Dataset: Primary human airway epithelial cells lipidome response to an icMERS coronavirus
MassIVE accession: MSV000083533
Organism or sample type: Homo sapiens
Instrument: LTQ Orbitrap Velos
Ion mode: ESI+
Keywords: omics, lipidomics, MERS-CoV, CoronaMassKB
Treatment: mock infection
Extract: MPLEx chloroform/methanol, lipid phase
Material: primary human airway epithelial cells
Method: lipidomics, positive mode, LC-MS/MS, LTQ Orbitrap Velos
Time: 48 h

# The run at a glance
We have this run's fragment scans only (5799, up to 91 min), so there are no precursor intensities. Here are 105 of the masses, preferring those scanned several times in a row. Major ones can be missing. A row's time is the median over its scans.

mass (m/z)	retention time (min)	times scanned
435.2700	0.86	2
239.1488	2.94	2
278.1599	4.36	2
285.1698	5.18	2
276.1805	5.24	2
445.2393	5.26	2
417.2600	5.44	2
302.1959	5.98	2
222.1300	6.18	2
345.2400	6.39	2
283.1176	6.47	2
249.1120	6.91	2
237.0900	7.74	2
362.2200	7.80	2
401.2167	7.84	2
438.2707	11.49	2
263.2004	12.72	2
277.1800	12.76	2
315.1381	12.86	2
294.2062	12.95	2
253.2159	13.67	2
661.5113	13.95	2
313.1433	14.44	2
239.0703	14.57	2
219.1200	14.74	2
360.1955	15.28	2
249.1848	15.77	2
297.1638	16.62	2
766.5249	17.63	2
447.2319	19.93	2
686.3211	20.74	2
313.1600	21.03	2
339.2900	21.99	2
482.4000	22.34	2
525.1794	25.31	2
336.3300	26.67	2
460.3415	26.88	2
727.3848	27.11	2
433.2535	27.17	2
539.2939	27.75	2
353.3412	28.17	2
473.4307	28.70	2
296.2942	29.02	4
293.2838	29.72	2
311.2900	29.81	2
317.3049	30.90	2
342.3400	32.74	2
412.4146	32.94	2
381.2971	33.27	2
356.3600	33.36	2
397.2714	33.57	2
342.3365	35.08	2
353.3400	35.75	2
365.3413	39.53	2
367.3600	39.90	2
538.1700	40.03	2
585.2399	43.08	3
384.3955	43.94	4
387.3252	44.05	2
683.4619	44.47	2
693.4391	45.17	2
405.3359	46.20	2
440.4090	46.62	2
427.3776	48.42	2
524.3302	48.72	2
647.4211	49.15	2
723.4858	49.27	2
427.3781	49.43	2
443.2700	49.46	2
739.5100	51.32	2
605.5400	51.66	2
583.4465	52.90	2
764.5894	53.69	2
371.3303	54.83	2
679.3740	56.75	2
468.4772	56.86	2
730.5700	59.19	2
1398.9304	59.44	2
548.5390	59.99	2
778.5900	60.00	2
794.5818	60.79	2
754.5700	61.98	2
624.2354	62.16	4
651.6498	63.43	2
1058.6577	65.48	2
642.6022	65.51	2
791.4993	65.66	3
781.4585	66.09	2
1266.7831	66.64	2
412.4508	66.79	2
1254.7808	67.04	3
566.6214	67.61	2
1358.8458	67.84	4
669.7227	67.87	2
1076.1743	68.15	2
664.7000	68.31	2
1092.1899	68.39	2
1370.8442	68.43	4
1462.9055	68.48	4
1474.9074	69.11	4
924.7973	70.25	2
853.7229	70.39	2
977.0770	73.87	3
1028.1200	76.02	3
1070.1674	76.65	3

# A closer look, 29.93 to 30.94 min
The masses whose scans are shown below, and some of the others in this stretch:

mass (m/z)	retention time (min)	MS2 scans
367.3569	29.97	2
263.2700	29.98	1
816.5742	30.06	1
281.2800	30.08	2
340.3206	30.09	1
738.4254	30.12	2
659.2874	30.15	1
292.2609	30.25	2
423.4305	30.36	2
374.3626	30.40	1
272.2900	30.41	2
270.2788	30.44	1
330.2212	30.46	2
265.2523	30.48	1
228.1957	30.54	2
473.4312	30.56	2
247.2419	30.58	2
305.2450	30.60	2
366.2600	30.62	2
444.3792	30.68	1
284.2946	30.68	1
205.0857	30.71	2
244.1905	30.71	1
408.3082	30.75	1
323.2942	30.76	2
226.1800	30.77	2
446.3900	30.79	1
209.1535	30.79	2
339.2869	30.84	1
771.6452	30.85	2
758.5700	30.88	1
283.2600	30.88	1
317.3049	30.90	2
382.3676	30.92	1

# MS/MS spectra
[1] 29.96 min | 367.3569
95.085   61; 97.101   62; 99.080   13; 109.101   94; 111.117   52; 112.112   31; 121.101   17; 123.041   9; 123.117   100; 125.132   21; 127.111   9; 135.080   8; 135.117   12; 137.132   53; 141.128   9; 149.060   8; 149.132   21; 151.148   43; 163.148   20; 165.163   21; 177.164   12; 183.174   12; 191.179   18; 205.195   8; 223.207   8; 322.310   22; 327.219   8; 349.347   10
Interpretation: Likely formula C24H46O2 ([M+H]+, ion C24H47O2+). Confidence 0.95.
Peak assignments: m/z 95.085 C7H11+; m/z 97.101 C7H13+; m/z 99.080 C6H11O+; m/z 109.101 C8H13+; m/z 111.117 C8H15+; m/z 121.101 C9H13+; m/z 123.117 C9H15+; m/z 125.132 C9H17+; m/z 127.111 C8H15O+; m/z 135.117 C10H15+; m/z 137.132 C10H17+; m/z 141.128 C9H17O+; m/z 149.132 C11H17+; m/z 151.148 C11H19+; m/z 163.148 C12H19+; m/z 165.163 C12H21+; m/z 177.164 C13H21+; m/z 183.174 C12H23O+; m/z 191.179 C14H23+; m/z 223.207 C15H27O+; m/z 349.347 C24H45O+

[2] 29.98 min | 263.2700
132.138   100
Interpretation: Ion formula probably C14H35N2O2+. Confidence 0.74.
Peak assignments: m/z 132.138 C7H18NO+

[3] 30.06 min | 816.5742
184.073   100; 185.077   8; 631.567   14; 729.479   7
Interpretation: [M+H]+ of PS 38:2, C44H82NO10P. Confidence 0.93.
Peak assignments: m/z 184.073 C5H15NO4P+; m/z 631.567 C41H75O4+

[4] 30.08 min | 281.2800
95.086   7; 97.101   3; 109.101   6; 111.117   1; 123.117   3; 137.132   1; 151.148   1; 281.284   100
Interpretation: Not annotated.

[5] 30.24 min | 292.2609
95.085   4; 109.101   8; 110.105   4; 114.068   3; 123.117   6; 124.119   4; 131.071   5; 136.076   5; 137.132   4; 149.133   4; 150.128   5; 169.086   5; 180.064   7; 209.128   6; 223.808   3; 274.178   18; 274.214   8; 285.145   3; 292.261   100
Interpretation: No annotation.

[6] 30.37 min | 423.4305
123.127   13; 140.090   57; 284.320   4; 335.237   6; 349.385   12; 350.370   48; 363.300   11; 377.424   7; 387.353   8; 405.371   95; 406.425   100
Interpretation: The ion is C27H55N2O+. This scan alone may not settle the call. Some main peaks are unassigned, so the spectrum may be mixed.

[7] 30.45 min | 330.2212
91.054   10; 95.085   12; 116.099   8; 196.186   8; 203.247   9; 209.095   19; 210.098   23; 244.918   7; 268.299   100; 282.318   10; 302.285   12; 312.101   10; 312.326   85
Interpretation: By mass alone: 95.085 C7H11+, 91.054 C7H7+.

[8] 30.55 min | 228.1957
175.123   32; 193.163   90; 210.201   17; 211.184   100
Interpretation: The ion is C13H26NO2+. This scan alone may not settle the call. Some main peaks are unassigned, so the spectrum may be mixed.

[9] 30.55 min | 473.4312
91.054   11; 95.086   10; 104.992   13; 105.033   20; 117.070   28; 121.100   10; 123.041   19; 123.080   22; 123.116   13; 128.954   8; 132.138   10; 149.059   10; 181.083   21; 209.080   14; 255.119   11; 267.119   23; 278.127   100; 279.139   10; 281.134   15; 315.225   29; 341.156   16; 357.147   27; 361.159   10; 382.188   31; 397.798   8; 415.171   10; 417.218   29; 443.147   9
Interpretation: By mass alone: 132.138 C7H18NO+, 123.116 C9H15+, 123.080 C8H11O+, 117.070 C9H9+, 95.086 C7H11+, 91.054 C7H7+.

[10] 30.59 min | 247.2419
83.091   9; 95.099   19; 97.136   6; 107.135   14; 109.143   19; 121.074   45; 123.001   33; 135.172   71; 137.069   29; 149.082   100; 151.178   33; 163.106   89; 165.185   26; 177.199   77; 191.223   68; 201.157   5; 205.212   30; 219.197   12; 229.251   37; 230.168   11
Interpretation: The ion is C18H31+. This scan alone may not settle the call. Some main peaks are unassigned, so the spectrum may be mixed.

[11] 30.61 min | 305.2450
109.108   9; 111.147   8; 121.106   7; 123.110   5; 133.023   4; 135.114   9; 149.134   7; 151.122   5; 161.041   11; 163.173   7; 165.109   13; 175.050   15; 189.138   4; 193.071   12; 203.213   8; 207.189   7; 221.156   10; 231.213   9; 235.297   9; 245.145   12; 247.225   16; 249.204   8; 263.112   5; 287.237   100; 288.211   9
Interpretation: The ion is C18H34NaO2+. Another ion of the same compound would help confirm this.

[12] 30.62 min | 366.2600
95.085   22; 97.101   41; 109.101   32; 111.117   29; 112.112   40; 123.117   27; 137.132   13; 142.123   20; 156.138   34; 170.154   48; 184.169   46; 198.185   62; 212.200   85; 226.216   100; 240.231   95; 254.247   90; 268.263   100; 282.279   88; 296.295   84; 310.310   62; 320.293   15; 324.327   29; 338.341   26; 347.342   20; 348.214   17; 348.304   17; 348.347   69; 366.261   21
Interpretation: By mass alone: 156.138 C9H18NO+, 142.123 C8H16NO+, 137.132 C10H17+, 123.117 C9H15+, 112.112 C7H14N+, 111.117 C8H15+, 109.101 C8H13+, 97.101 C7H13+, 95.085 C7H11+.

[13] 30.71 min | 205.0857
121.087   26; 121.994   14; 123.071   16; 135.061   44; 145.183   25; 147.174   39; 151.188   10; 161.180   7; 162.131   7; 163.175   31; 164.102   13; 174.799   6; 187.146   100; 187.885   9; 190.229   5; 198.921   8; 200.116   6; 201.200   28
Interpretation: The ion is C12H13O3+. This scan alone may not settle the call. Some main peaks are unassigned, so the spectrum may be mixed.

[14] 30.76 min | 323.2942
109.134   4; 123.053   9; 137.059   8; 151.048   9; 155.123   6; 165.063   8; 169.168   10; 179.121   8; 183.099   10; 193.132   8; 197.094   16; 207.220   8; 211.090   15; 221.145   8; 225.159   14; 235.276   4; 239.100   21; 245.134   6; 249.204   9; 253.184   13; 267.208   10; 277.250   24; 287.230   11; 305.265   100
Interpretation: The ion is C21H39O2+. This scan alone may not settle the call. Some main peaks are unassigned, so the spectrum may be mixed.

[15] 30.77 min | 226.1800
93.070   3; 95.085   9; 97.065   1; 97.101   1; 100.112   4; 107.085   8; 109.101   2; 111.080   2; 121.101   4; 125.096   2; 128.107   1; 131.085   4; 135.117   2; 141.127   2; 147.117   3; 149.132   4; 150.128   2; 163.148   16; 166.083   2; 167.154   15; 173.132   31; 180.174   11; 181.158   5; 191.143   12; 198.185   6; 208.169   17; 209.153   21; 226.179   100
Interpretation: The ion is C13H24NO2+. Confidence 1.00.
Peak assignments: m/z 93.070 C7H9+; m/z 95.085 C7H11+; m/z 97.065 C6H9O+; m/z 97.101 C7H13+; m/z 100.112 C6H14N+; m/z 107.085 C8H11+; m/z 109.101 C8H13+; m/z 111.080 C7H11O+; m/z 121.101 C9H13+; m/z 125.096 C8H13O+; m/z 128.107 C7H14NO+; m/z 131.085 C10H11+; m/z 135.117 C10H15+; m/z 141.127 C9H17O+; m/z 147.117 C11H15+; m/z 149.132 C11H17+; m/z 150.128 C10H16N+; m/z 163.148 C12H19+; m/z 173.132 C13H17+; m/z 180.174 C12H22N+; m/z 181.158 C12H21O+; m/z 191.143 C13H19O+; m/z 198.185 C12H24NO+; m/z 208.169 C13H22NO+; m/z 209.153 C13H21O2+; m/z 226.179 C13H24NO2+ precursor

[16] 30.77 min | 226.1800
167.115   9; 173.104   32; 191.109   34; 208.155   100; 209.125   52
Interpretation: The ion is C13H24NO2+. This scan alone may not settle the call. Some main peaks are unassigned, so the spectrum may be mixed.

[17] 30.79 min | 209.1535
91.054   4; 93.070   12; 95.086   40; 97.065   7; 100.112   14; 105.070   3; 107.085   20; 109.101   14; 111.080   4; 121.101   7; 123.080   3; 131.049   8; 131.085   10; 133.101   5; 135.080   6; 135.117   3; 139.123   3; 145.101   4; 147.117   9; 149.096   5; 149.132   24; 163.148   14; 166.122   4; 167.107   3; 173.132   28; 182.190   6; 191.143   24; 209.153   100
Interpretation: Likely formula C13H20O2 ([M+H]+, ion C13H21O2+). Confidence 0.75.
Peak assignments: m/z 91.054 C7H7+; m/z 93.070 C7H9+; m/z 95.086 C7H11+; m/z 97.065 C6H9O+; m/z 105.070 C8H9+; m/z 107.085 C8H11+; m/z 109.101 C8H13+; m/z 111.080 C7H11O+; m/z 121.101 C9H13+; m/z 123.080 C8H11O+; m/z 131.085 C10H11+; m/z 133.101 C10H13+; m/z 135.080 C9H11O+; m/z 135.117 C10H15+; m/z 145.101 C11H13+; m/z 147.117 C11H15+; m/z 149.096 C10H13O+; m/z 149.132 C11H17+; m/z 163.148 C12H19+; m/z 167.107 C10H15O2+; m/z 173.132 C13H17+; m/z 191.143 C13H19O+; m/z 209.153 C13H21O2+ precursor

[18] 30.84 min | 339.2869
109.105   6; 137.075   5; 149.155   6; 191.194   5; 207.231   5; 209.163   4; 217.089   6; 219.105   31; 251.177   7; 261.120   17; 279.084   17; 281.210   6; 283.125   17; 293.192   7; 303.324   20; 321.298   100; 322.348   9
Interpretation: Ion formula probably C19H40NaO3+. Another ion of the same compound would help confirm this. Some main peaks are unassigned, so the spectrum may be mixed.

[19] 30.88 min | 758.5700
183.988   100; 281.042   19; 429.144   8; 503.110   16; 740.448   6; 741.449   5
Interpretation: Ion formula probably C42H81NO8P+.

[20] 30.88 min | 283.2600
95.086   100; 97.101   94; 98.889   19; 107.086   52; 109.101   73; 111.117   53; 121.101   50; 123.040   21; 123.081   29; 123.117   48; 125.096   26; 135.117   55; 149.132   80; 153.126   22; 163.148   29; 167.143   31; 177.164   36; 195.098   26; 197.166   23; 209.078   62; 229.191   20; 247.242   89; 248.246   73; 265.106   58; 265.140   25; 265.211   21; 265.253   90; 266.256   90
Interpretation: No annotation.

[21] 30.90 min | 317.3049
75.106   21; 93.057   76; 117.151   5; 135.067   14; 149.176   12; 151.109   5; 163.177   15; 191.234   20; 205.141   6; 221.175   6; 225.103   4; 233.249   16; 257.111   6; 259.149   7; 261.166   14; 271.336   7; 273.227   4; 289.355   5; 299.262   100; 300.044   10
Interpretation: Ion formula probably C19H41O3+. Some main peaks are unassigned, so the spectrum may be mixed.

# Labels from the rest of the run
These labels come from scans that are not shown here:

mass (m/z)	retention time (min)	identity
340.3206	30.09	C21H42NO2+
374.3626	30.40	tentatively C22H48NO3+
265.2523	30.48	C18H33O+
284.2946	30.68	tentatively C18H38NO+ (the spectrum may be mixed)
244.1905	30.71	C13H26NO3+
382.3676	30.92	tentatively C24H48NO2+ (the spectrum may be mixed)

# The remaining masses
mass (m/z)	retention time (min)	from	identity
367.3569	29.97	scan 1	probably C24H46O2 [M+H]+
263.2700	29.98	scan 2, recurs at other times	tentatively C14H35N2O2+ (perhaps background, or a peak's tail)
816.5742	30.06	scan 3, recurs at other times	PS 38:2, C44H82NO10P [M+H]+ (perhaps background, or a peak's tail)
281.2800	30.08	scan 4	unknown
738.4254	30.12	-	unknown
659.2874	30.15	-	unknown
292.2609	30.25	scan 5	unknown
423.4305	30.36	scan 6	probably C27H55N2O+ (the spectrum may be mixed)
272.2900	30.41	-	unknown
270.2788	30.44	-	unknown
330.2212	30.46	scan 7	unknown
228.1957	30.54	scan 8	probably C13H26NO2+ (the spectrum may be mixed)
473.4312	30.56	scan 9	unknown
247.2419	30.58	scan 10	probably C18H31+ (the spectrum may be mixed)
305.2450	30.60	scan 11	probably C18H34NaO2+
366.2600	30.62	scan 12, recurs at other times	unknown (perhaps background, or a peak's tail)
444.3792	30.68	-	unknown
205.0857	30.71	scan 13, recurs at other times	probably C12H13O3+ (the spectrum may be mixed) (perhaps background, or a peak's tail)
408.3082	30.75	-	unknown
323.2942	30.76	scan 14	probably C21H39O2+ (the spectrum may be mixed)
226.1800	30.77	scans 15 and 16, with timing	probably [M+NH4]+ of the molecule that gives 209.1535 (C13H20O2)
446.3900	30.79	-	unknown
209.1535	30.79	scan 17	probably C13H20O2 [M+H]+
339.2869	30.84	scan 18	tentatively C19H40NaO3+ (the spectrum may be mixed)
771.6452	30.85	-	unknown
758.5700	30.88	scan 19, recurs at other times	tentatively C42H81NO8P+ (perhaps background, or a peak's tail)
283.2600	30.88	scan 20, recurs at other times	unknown (perhaps background, or a peak's tail)
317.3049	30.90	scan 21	tentatively C19H41O3+ (the spectrum may be mixed)

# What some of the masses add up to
- At 30.79 min, 2 masses probably come from one molecule, C13H20O2: 209.1535 [M+H]+ and 226.1800 [M+NH4]+.